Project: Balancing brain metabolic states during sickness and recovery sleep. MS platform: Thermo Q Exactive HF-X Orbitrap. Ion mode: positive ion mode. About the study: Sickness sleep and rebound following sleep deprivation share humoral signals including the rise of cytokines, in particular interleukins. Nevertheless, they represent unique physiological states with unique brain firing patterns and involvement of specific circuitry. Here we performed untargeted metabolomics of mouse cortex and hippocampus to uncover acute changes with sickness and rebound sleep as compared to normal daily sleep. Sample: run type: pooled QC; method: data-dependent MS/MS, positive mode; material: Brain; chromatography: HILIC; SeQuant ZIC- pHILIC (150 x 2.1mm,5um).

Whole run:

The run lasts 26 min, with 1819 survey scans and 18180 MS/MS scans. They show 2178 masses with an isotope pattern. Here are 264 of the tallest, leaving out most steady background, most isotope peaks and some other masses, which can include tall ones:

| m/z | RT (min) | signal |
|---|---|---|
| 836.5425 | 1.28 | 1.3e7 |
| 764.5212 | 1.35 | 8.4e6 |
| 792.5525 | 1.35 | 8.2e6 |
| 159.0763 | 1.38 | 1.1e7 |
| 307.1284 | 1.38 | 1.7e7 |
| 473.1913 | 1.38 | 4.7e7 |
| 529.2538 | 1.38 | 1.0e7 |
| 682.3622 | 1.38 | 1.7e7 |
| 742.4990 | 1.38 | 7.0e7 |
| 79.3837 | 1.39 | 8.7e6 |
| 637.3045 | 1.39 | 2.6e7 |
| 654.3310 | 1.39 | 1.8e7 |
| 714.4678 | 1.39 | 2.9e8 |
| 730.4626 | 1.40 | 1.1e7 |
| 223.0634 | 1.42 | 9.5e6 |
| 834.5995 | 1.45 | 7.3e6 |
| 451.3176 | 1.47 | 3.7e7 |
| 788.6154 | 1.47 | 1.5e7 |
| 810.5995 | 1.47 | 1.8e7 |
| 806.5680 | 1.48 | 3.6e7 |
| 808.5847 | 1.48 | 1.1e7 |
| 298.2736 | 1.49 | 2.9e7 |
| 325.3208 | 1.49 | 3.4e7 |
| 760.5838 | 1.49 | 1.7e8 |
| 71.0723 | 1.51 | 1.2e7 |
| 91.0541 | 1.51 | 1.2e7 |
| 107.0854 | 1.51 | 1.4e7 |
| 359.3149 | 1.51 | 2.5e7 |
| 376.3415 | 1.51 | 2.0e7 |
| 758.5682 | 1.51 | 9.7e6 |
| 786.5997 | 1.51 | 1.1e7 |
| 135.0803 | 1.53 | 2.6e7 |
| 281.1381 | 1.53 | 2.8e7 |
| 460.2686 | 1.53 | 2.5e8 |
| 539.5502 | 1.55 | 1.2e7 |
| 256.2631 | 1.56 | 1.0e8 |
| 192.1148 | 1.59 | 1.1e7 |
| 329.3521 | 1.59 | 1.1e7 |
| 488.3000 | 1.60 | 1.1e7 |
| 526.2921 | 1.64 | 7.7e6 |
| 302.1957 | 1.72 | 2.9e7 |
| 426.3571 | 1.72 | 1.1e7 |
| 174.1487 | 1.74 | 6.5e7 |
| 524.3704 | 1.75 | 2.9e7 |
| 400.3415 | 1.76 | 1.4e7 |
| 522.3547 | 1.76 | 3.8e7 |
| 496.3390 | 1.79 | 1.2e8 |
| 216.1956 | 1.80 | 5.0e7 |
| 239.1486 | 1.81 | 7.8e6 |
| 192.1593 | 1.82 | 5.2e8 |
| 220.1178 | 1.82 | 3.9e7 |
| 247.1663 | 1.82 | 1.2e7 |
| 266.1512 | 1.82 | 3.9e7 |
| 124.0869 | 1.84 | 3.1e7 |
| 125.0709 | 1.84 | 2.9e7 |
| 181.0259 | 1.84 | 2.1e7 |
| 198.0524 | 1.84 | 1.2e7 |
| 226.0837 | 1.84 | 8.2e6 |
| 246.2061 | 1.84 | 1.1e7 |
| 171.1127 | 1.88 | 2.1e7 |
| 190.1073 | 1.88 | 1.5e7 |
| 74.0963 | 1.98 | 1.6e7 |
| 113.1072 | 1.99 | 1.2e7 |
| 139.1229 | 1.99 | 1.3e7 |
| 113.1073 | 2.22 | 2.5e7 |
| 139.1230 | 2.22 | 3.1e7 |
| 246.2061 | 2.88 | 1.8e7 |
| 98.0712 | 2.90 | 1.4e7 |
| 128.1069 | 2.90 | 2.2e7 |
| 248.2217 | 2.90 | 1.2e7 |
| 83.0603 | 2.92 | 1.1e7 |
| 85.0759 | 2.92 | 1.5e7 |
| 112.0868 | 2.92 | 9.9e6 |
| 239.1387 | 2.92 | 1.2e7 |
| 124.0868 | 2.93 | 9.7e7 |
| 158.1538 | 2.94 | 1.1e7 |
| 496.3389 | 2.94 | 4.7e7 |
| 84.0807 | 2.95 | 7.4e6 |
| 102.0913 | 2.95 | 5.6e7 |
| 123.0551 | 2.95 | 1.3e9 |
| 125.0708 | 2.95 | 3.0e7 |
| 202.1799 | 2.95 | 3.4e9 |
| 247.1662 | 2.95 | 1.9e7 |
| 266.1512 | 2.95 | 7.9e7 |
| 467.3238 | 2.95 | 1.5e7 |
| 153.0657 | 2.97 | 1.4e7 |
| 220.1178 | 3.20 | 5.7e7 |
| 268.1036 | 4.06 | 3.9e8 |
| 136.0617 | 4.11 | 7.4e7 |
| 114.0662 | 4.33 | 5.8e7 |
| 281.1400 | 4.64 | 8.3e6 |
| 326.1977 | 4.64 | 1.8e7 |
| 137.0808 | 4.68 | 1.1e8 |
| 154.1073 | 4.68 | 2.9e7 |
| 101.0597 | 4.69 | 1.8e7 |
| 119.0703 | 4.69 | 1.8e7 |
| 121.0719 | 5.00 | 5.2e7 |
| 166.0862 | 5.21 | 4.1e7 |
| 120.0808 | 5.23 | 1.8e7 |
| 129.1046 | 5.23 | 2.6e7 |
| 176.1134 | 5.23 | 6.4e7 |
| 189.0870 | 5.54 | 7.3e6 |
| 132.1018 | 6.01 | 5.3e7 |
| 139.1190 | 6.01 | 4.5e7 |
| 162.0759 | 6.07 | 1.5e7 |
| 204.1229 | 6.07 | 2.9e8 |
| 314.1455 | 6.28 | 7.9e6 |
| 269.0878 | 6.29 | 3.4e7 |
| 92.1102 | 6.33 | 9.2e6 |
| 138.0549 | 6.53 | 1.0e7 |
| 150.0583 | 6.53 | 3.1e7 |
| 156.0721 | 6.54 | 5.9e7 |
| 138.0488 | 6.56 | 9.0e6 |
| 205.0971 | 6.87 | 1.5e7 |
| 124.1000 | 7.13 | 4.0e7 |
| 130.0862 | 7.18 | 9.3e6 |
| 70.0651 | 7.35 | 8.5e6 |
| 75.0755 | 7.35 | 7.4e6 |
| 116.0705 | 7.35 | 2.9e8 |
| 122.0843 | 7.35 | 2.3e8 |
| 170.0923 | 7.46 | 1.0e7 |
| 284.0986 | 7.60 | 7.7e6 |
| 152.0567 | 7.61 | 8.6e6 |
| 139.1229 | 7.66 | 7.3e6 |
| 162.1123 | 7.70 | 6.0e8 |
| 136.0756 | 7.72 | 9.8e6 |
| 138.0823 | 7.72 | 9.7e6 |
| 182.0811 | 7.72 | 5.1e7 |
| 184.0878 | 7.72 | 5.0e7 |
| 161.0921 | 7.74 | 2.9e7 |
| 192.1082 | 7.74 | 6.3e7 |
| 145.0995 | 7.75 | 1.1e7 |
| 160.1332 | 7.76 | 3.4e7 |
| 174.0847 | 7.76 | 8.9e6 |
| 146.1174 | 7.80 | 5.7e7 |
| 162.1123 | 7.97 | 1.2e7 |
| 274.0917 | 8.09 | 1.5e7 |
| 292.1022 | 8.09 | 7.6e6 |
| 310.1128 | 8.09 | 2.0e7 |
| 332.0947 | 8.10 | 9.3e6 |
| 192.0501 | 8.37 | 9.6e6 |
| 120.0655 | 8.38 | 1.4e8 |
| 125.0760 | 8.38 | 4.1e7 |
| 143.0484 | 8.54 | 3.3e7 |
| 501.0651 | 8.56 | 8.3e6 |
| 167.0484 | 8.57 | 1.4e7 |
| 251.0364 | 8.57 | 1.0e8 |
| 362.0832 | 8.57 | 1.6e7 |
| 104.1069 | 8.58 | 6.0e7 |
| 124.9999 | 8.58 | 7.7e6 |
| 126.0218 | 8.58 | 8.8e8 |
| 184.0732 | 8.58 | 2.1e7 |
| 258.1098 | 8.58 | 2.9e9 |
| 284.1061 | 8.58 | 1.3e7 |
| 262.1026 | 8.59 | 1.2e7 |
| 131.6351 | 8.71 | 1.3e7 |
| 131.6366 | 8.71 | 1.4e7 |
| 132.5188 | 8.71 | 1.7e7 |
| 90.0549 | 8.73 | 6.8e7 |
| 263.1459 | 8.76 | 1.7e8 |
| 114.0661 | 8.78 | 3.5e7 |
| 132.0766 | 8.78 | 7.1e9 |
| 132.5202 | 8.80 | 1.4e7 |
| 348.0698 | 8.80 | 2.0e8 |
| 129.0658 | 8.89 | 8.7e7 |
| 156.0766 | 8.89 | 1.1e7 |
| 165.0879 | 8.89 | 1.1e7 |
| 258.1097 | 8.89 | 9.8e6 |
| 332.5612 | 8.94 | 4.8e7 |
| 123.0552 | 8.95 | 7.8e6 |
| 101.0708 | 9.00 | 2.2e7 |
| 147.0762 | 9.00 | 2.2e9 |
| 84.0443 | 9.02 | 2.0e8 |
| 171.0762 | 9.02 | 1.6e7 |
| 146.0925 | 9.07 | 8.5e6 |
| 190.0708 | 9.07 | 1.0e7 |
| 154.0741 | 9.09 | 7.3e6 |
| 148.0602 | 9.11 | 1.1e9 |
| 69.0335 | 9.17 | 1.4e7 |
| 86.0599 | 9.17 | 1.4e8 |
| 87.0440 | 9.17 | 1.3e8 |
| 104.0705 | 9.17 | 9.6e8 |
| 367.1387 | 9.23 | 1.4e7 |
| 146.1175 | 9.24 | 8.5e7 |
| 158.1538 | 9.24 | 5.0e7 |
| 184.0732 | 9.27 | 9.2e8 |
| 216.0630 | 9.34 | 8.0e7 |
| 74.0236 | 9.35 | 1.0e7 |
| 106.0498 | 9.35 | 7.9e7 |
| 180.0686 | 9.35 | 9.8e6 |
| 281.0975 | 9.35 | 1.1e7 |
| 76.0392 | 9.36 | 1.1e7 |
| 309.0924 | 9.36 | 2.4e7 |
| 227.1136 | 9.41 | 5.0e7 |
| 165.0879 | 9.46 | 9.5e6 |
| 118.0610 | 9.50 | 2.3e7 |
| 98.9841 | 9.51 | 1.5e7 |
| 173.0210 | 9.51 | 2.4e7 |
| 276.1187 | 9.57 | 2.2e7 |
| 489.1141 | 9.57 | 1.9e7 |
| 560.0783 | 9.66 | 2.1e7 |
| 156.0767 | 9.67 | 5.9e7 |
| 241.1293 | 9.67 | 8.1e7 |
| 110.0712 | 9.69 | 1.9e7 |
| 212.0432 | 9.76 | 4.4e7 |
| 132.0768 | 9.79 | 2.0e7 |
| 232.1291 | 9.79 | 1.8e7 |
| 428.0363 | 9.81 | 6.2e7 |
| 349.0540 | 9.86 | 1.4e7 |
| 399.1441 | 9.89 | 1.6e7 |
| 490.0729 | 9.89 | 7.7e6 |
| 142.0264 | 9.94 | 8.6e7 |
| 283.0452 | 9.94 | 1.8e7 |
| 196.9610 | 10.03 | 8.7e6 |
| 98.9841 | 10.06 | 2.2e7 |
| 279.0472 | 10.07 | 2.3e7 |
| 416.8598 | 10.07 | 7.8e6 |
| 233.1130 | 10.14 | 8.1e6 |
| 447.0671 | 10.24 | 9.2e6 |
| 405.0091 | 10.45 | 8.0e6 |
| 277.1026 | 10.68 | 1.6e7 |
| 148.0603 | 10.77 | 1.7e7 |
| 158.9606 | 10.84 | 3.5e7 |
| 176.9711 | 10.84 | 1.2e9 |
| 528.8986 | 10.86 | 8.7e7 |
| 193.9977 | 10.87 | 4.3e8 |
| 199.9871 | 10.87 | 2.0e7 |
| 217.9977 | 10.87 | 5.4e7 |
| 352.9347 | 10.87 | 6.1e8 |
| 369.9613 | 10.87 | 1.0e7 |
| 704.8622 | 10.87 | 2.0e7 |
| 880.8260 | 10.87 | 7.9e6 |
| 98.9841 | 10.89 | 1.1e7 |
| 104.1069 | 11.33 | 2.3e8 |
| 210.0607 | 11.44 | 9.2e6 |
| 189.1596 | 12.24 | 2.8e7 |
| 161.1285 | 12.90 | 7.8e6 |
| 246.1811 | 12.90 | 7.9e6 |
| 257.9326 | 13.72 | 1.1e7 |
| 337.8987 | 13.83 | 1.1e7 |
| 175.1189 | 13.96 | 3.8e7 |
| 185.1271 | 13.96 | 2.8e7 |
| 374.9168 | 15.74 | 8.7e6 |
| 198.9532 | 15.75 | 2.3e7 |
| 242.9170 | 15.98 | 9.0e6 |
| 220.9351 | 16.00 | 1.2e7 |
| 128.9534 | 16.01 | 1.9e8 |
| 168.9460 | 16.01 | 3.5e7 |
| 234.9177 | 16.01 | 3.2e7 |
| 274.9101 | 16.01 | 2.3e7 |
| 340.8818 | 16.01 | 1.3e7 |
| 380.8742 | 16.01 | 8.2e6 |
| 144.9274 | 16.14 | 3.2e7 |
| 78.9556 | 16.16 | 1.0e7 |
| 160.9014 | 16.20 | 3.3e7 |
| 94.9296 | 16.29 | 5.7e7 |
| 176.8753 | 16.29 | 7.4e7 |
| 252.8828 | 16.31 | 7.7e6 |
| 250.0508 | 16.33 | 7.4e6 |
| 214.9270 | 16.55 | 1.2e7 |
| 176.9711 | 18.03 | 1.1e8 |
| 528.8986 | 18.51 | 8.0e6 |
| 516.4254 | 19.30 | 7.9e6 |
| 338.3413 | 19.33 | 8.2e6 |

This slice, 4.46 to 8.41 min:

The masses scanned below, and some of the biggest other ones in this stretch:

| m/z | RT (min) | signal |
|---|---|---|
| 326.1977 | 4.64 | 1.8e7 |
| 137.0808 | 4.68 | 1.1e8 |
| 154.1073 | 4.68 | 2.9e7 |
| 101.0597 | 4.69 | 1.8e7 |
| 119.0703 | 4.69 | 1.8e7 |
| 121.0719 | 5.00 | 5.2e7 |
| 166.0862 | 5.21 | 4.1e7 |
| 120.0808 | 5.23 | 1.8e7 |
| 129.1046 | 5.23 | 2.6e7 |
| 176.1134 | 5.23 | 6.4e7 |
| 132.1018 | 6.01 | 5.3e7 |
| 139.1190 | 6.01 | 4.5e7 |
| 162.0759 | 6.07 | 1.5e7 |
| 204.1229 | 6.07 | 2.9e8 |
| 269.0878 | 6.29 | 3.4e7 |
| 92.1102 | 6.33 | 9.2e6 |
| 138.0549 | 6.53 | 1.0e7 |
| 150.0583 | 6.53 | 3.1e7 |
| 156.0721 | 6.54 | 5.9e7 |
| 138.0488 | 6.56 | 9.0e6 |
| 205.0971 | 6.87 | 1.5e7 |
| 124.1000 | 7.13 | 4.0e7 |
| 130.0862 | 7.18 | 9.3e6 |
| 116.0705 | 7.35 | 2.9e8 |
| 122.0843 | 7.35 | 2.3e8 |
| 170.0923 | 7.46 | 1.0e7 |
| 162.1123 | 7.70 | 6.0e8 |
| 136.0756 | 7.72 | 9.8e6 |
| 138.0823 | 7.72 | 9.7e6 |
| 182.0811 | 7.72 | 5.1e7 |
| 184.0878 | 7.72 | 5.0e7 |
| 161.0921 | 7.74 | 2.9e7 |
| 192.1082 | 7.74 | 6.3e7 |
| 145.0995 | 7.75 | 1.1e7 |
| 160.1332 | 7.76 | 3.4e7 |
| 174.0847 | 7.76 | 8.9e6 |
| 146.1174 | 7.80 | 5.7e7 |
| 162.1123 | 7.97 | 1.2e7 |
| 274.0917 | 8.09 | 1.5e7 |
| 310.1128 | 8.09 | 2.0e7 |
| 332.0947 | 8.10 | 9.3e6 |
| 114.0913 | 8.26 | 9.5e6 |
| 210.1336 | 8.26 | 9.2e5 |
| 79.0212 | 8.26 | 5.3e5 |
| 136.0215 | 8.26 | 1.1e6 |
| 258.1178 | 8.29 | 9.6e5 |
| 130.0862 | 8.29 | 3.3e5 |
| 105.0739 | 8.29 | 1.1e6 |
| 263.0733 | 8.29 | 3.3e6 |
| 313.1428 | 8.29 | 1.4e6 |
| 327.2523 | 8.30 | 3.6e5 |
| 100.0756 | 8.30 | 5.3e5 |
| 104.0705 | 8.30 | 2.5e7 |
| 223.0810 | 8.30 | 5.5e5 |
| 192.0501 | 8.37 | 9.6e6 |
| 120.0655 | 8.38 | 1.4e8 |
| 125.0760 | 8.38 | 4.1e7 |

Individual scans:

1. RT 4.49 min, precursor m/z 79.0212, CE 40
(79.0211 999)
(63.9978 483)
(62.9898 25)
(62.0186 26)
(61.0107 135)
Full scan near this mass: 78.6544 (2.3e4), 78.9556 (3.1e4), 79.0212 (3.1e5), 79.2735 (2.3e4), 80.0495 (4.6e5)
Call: Likely Dimethyl sulfoxide, C[S+](C)[O-] or a close isomer (C2H6OS, [M+H]+).
Peak formulas, by exact mass:
  61.0107: C2H5S+ (H2O lost)
  62.9898: CH3OS+ (CH4 lost)
  79.0211: precursor
Structure candidates for C2H6OS [M+H]+, most likely first:
  Dimethyl sulfoxide, C[S+](C)[O-] (45%)
  none of these (55%)

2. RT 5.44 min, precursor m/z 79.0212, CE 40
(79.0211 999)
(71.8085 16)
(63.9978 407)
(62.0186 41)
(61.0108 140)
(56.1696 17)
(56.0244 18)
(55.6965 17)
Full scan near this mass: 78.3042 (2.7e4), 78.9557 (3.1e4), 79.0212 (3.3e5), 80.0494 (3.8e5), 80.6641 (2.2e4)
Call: Likely Dimethyl sulfoxide, C[S+](C)[O-] or a close isomer (C2H6OS, [M+H]+).
Peak formulas, by exact mass:
  61.0108: C2H5S+ (H2O lost)
  79.0211: precursor
Structure candidates for C2H6OS [M+H]+, most likely first:
  Dimethyl sulfoxide, C[S+](C)[O-] (45%)
  none of these (55%)

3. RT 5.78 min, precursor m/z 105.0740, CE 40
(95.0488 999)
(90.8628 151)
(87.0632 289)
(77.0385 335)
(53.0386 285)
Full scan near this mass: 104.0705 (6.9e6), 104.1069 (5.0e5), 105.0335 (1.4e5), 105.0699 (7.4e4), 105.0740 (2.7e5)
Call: Tentative composition C4H10NO2+. What was isolated is the M+1 isotope of that ion.

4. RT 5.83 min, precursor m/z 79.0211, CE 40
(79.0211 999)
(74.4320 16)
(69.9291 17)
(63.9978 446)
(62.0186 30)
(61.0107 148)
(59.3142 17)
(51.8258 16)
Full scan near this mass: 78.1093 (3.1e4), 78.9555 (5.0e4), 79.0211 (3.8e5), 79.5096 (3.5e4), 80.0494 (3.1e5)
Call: Likely Dimethyl sulfoxide, C[S+](C)[O-] or a close isomer (C2H6OS, [M+H]+).
Peak formulas, by exact mass:
  61.0107: C2H5S+ (H2O lost)
  79.0211: precursor
Structure candidates for C2H6OS [M+H]+, most likely first:
  Dimethyl sulfoxide, C[S+](C)[O-] (45%)
  none of these (55%)

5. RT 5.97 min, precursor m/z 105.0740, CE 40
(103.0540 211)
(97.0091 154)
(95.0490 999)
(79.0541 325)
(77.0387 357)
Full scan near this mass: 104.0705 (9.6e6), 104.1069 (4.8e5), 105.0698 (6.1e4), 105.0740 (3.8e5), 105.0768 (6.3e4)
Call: Formula: undetermined. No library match.

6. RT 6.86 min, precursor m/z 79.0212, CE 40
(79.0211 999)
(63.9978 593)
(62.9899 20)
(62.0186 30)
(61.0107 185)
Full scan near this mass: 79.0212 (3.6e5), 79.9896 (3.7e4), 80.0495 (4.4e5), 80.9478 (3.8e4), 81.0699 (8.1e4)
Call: Likely Dimethyl sulfoxide, C[S+](C)[O-] or a close isomer (C2H6OS, [M+H]+).
Peak formulas, by exact mass:
  61.0107: C2H5S+ (H2O lost)
  79.0211: precursor
Structure candidates for C2H6OS [M+H]+, most likely first:
  Dimethyl sulfoxide, C[S+](C)[O-] (45%)
  none of these (55%)

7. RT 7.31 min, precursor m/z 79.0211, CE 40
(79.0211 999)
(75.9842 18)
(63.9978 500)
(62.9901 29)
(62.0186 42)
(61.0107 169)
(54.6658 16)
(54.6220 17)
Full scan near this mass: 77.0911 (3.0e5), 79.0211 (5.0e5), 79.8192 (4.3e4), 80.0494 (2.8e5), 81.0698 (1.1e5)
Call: Likely Dimethyl sulfoxide, C[S+](C)[O-] or a close isomer (C2H6OS, [M+H]+).
Peak formulas, by exact mass:
  61.0107: C2H5S+ (H2O lost)
  62.9901: CH3OS+ (CH4 lost)
  79.0211: precursor
Structure candidates for C2H6OS [M+H]+, most likely first:
  Dimethyl sulfoxide, C[S+](C)[O-] (45%)
  none of these (55%)

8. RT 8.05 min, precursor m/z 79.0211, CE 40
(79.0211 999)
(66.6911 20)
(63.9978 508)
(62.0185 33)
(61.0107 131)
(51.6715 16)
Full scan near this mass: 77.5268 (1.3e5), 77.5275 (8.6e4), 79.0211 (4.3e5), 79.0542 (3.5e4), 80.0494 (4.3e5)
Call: Likely Dimethyl sulfoxide, C[S+](C)[O-] or a close isomer (C2H6OS, [M+H]+).
Peak formulas, by exact mass:
  61.0107: C2H5S+ (H2O lost)
  79.0211: precursor
Structure candidates for C2H6OS [M+H]+, most likely first:
  Dimethyl sulfoxide, C[S+](C)[O-] (45%)
  none of these (55%)

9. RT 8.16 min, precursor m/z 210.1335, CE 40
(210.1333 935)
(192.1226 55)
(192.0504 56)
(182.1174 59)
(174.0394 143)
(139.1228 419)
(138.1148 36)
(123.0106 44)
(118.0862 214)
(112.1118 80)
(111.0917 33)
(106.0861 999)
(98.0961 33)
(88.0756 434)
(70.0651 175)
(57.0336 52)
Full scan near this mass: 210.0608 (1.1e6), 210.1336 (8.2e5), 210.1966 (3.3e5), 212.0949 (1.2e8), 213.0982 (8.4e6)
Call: Likely bis-tris, OCCN(CCO)C(CO)(CO)CO or a close isomer (C8H19NO5, [M+H]+). Class: Organonitrogen compounds. The spectrum may be mixed.
Peak formulas, by exact mass:
  57.0336: C3H5O+
  70.0651: C4H8N+
  88.0756: C4H10NO+
  106.0861: C4H12NO2+
  112.1118: C7H14N+
  118.0862: C5H12NO2+ (C3H8O3 lost)
  192.1226: C8H18NO4+ (H2O lost)
  210.1333: precursor
Structure candidates for C8H19NO5 [M+H]+, most likely first:
  bis-tris, OCCN(CCO)C(CO)(CO)CO (42%)
  none of these (58%)

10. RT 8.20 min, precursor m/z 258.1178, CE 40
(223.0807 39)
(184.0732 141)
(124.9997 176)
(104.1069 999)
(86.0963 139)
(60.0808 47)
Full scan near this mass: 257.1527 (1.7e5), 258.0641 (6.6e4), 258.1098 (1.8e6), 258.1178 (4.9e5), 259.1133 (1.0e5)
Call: Formula candidates: C8H20NO8+ 0.44. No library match. The spectrum may be mixed.

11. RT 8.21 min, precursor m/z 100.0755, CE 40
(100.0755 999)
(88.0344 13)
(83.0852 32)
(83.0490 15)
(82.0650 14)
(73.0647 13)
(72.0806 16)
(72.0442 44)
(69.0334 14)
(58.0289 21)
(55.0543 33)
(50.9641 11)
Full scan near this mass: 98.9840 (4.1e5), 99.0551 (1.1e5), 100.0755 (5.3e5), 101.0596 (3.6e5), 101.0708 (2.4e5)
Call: Ion C5H10NO+, likely [M+H]+ of C5H9NO; structure open.
Peak formulas, by exact mass:
  55.0543: C4H7+ (CH3NO lost)
  58.0289: C2H4NO+ (C3H6 lost)
  69.0334: C4H5O+ (CH5N lost)
  72.0442: C3H6NO+ (C2H4 lost)
  72.0806: C4H10N+ (CO lost)
  73.0647: C4H9O+ (HCN lost)
  82.0650: C5H8N+ (H2O lost)
  83.0490: C5H7O+ (NH3 lost)
  100.0755: precursor
Structure candidates for C5H9NO [M+H]+, most likely first:
  Butyl isocyanate, CCCCN=C=O (8%)
  4-ethylazetidin-2-one, CCC1CC(=O)N1 (7%)
  none of these (85%)

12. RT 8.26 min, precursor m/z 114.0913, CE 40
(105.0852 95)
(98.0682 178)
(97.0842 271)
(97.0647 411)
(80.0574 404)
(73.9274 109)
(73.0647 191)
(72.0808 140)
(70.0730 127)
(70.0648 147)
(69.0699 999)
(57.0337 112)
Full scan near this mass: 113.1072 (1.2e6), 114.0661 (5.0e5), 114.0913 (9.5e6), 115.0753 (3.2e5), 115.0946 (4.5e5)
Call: Ion C6H12NO+, likely [M+H]+ of C6H11NO; structure open.
Peak formulas, by exact mass:
  57.0337: C3H5O+ (C3H7N lost)
  69.0699: C5H9+ (CH3NO lost)
  70.0648: C4H8N+ (C2H4O lost)
  72.0808: C4H10N+ (C2H2O lost)
  73.0647: C4H9O+ (C2H3N lost)
  97.0647: C6H9O+ (NH3 lost)

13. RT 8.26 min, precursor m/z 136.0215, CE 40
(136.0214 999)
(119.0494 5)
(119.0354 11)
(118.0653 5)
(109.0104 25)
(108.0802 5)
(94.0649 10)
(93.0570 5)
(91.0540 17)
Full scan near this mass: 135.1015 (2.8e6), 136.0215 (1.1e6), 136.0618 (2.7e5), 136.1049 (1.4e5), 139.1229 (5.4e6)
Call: The ion is C7H6NS+.

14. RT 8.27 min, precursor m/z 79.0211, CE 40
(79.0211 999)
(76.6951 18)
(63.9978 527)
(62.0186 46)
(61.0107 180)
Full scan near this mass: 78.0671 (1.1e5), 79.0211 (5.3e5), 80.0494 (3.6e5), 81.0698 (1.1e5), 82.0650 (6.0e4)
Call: Likely Dimethyl sulfoxide, C[S+](C)[O-] or a close isomer (C2H6OS, [M+H]+).
Peak formulas, by exact mass:
  61.0107: C2H5S+ (H2O lost)
  79.0211: precursor
Structure candidates for C2H6OS [M+H]+, most likely first:
  Dimethyl sulfoxide, C[S+](C)[O-] (45%)
  none of these (55%)

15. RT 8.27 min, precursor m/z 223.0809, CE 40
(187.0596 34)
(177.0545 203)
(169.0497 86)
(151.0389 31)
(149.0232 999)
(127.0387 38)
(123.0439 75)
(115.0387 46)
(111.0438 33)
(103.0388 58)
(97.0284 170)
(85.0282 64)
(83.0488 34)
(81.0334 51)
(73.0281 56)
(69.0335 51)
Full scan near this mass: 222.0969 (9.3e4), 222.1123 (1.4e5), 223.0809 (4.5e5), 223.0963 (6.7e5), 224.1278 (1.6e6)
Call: Ion C8H15O7+, likely [M+H]+ of C8H14O7; structure open. The spectrum may be mixed.

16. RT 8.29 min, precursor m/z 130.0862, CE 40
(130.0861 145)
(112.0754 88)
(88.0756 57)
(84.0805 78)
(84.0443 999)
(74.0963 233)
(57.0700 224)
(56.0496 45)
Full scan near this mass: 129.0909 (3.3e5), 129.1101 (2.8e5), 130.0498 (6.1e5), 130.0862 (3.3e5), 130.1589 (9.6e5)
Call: Ion C6H12NO2+, likely [M+H]+ of C6H11NO2; structure open. The spectrum may be mixed.
Peak formulas, by exact mass:
  56.0496: C3H6N+ (C3H6O2 lost)
  57.0700: C4H9+ (C2H3NO2 lost)
  74.0963: C4H12N+ (C2O2 lost)
  84.0443: C4H6NO+ (C2H6O lost)
  84.0805: C5H10N+ (CH2O2 lost)
  88.0756: C4H10NO+ (C2H2O lost)
  112.0754: C6H10NO+ (H2O lost)
  130.0861: precursor
Structure candidates for C6H11NO2 [M+H]+, most likely first:
  Pipecolic acid, O=C(O)C1CCCCN1 (31%)
  none of these (69%)

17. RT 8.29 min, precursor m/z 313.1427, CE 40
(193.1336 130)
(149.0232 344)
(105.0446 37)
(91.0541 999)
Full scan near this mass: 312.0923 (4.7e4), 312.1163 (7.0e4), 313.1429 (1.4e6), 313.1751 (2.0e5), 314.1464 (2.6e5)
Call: Likely Benzyl butyl phthalate, CCCCOC(=O)c1ccccc1C(=O)OCc1ccccc1 or a close isomer (C19H20O4, [M+H]+).
Peak formulas, by exact mass:
  91.0541: C7H7+
  149.0232: C8H5O3+

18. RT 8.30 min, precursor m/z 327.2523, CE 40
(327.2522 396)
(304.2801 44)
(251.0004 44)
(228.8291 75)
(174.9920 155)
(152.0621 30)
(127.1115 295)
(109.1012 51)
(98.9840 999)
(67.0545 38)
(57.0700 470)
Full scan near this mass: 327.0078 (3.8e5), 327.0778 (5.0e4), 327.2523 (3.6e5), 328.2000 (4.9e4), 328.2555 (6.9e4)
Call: Tentative composition C19H35O4+. This spectrum alone may not be enough to confirm it. The spectrum may be mixed.

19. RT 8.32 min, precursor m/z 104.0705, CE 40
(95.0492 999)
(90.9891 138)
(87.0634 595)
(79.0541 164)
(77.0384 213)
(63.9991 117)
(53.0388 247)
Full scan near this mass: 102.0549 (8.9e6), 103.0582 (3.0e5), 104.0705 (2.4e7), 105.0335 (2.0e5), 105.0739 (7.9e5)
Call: Tentative composition C4H10NO2+. Some main peaks are unassigned, so the spectrum may be mixed.

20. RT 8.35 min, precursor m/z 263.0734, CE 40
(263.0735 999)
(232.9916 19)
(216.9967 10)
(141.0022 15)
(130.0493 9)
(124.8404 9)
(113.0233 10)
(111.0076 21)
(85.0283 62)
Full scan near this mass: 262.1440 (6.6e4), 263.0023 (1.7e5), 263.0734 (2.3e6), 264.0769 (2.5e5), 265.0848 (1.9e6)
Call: Low-mass fragments fit 130.0493 C5H8NO3+, 113.0233 C5H5O3+, 111.0076 C5H3O3+, 85.0283 C4H5O2+. Formula: undetermined. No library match.

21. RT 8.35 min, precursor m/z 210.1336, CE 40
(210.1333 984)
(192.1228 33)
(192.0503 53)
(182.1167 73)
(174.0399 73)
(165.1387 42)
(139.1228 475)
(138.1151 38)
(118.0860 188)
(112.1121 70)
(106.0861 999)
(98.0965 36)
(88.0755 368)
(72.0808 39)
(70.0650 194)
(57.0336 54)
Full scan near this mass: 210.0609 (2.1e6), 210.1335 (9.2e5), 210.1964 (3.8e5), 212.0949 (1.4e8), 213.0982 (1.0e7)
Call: Likely bis-tris, OCCN(CCO)C(CO)(CO)CO or a close isomer (C8H19NO5, [M+H]+). Class: Organonitrogen compounds. The spectrum may be mixed.
Peak formulas, by exact mass:
  57.0336: C3H5O+
  70.0650: C4H8N+
  88.0755: C4H10NO+
  106.0861: C4H12NO2+
  112.1121: C7H14N+
  118.0860: C5H12NO2+ (C3H8O3 lost)
  210.1333: precursor
Structure candidates for C8H19NO5 [M+H]+, most likely first:
  bis-tris, OCCN(CCO)C(CO)(CO)CO (42%)
  none of these (58%)

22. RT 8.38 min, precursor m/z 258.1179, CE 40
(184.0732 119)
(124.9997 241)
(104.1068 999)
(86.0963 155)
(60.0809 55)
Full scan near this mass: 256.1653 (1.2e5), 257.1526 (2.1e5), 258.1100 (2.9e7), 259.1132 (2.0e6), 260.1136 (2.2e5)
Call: Low-mass fragments fit 60.0809 C3H10N+. Formula candidates: C8H20NO8+ 0.32. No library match. The spectrum may be mixed.

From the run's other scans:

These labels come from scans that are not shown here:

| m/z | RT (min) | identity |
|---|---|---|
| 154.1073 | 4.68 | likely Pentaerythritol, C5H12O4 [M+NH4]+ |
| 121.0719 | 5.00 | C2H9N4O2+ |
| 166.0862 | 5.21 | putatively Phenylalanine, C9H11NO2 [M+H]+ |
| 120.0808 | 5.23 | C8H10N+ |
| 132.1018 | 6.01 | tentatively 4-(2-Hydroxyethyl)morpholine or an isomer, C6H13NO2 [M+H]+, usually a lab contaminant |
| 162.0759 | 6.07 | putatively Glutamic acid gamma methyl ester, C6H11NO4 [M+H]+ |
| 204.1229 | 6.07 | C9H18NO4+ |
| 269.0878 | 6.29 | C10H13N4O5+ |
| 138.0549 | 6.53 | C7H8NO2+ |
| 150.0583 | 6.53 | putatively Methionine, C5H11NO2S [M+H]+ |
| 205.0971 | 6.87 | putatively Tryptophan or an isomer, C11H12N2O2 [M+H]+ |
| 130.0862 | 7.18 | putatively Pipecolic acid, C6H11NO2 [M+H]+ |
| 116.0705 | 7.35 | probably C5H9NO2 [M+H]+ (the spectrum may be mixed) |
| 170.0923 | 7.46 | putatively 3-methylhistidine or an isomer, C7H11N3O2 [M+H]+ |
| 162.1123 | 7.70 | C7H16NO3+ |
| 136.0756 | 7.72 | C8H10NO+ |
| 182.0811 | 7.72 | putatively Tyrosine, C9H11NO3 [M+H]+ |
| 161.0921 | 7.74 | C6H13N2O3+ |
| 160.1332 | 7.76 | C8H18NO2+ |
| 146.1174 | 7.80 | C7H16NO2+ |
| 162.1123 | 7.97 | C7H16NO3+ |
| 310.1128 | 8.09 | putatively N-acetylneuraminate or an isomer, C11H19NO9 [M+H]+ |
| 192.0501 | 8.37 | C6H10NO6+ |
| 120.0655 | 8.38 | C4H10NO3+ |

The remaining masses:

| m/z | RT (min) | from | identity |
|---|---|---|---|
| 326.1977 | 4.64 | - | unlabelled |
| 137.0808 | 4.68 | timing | probably [M+H]+ of the molecule that gives 154.1073 (likely Pentaerythritol) |
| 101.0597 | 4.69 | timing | probably [M+H-2H2O]+ of the molecule that gives 154.1073 (likely Pentaerythritol) |
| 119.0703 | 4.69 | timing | probably [M+H-H2O]+ of the molecule that gives 154.1073 (likely Pentaerythritol) |
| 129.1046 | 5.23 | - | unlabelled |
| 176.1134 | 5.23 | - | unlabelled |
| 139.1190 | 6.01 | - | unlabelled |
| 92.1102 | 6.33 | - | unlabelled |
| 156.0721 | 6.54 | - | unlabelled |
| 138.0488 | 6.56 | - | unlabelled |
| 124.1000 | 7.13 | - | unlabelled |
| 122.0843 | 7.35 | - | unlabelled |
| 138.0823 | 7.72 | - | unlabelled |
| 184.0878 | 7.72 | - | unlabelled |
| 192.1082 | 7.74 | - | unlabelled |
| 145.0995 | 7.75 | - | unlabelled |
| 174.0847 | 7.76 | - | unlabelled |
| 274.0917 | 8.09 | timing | probably [M+H-2H2O]+ of the molecule that gives 310.1128 (putatively N-acetylneuraminate or an isomer) |
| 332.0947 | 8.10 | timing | probably [M+Na]+ of the molecule that gives 310.1128 (putatively N-acetylneuraminate or an isomer) |
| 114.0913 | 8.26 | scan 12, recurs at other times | probably C6H11NO [M+H]+ (perhaps background, or a peak's tail) |
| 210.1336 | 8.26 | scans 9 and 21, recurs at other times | likely bis-tris or an isomer, C8H19NO5 [M+H]+ (the spectrum may be mixed), usually a lab contaminant (perhaps background, or a peak's tail) |
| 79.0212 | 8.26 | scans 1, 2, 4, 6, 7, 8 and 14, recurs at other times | likely Dimethyl sulfoxide or an isomer, C2H6OS [M+H]+, usually a lab contaminant (perhaps background, or a peak's tail) |
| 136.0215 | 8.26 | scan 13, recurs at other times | probably C7H6NS+ (perhaps background, or a peak's tail) |
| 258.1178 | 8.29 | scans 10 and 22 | unlabelled |
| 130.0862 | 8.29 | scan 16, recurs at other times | probably C6H11NO2 [M+H]+ (the spectrum may be mixed) (perhaps background, or a peak's tail) |
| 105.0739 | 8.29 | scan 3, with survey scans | probably an isotope peak of 104.0705 |
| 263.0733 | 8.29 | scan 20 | unlabelled |
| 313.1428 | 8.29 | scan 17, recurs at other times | likely Benzyl butyl phthalate or an isomer, C19H20O4 [M+H]+, usually a lab contaminant (perhaps background, or a peak's tail) |
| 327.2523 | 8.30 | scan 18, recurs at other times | tentatively C19H35O4+ (the spectrum may be mixed) (perhaps background, or a peak's tail) |
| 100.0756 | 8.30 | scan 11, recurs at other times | probably C5H9NO [M+H]+ (perhaps background, or a peak's tail) |
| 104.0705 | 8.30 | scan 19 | tentatively C4H10NO2+ (the spectrum may be mixed) |
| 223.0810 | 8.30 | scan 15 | probably C8H14O7 [M+H]+ (the spectrum may be mixed) |
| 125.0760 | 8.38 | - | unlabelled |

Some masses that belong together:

- At 4.68 min, 4 masses probably come from one molecule, likely Pentaerythritol (C5H12O4): 154.1073 [M+NH4]+, 137.0808 [M+H]+, 119.0703 [M+H-H2O]+ and 101.0597 [M+H-2H2O]+.
- At 8.09 min, 3 masses probably come from one molecule, putatively N-acetylneuraminate or an isomer (C11H19NO9): 310.1128 [M+H]+, 332.0947 [M+Na]+ and 274.0917 [M+H-2H2O]+.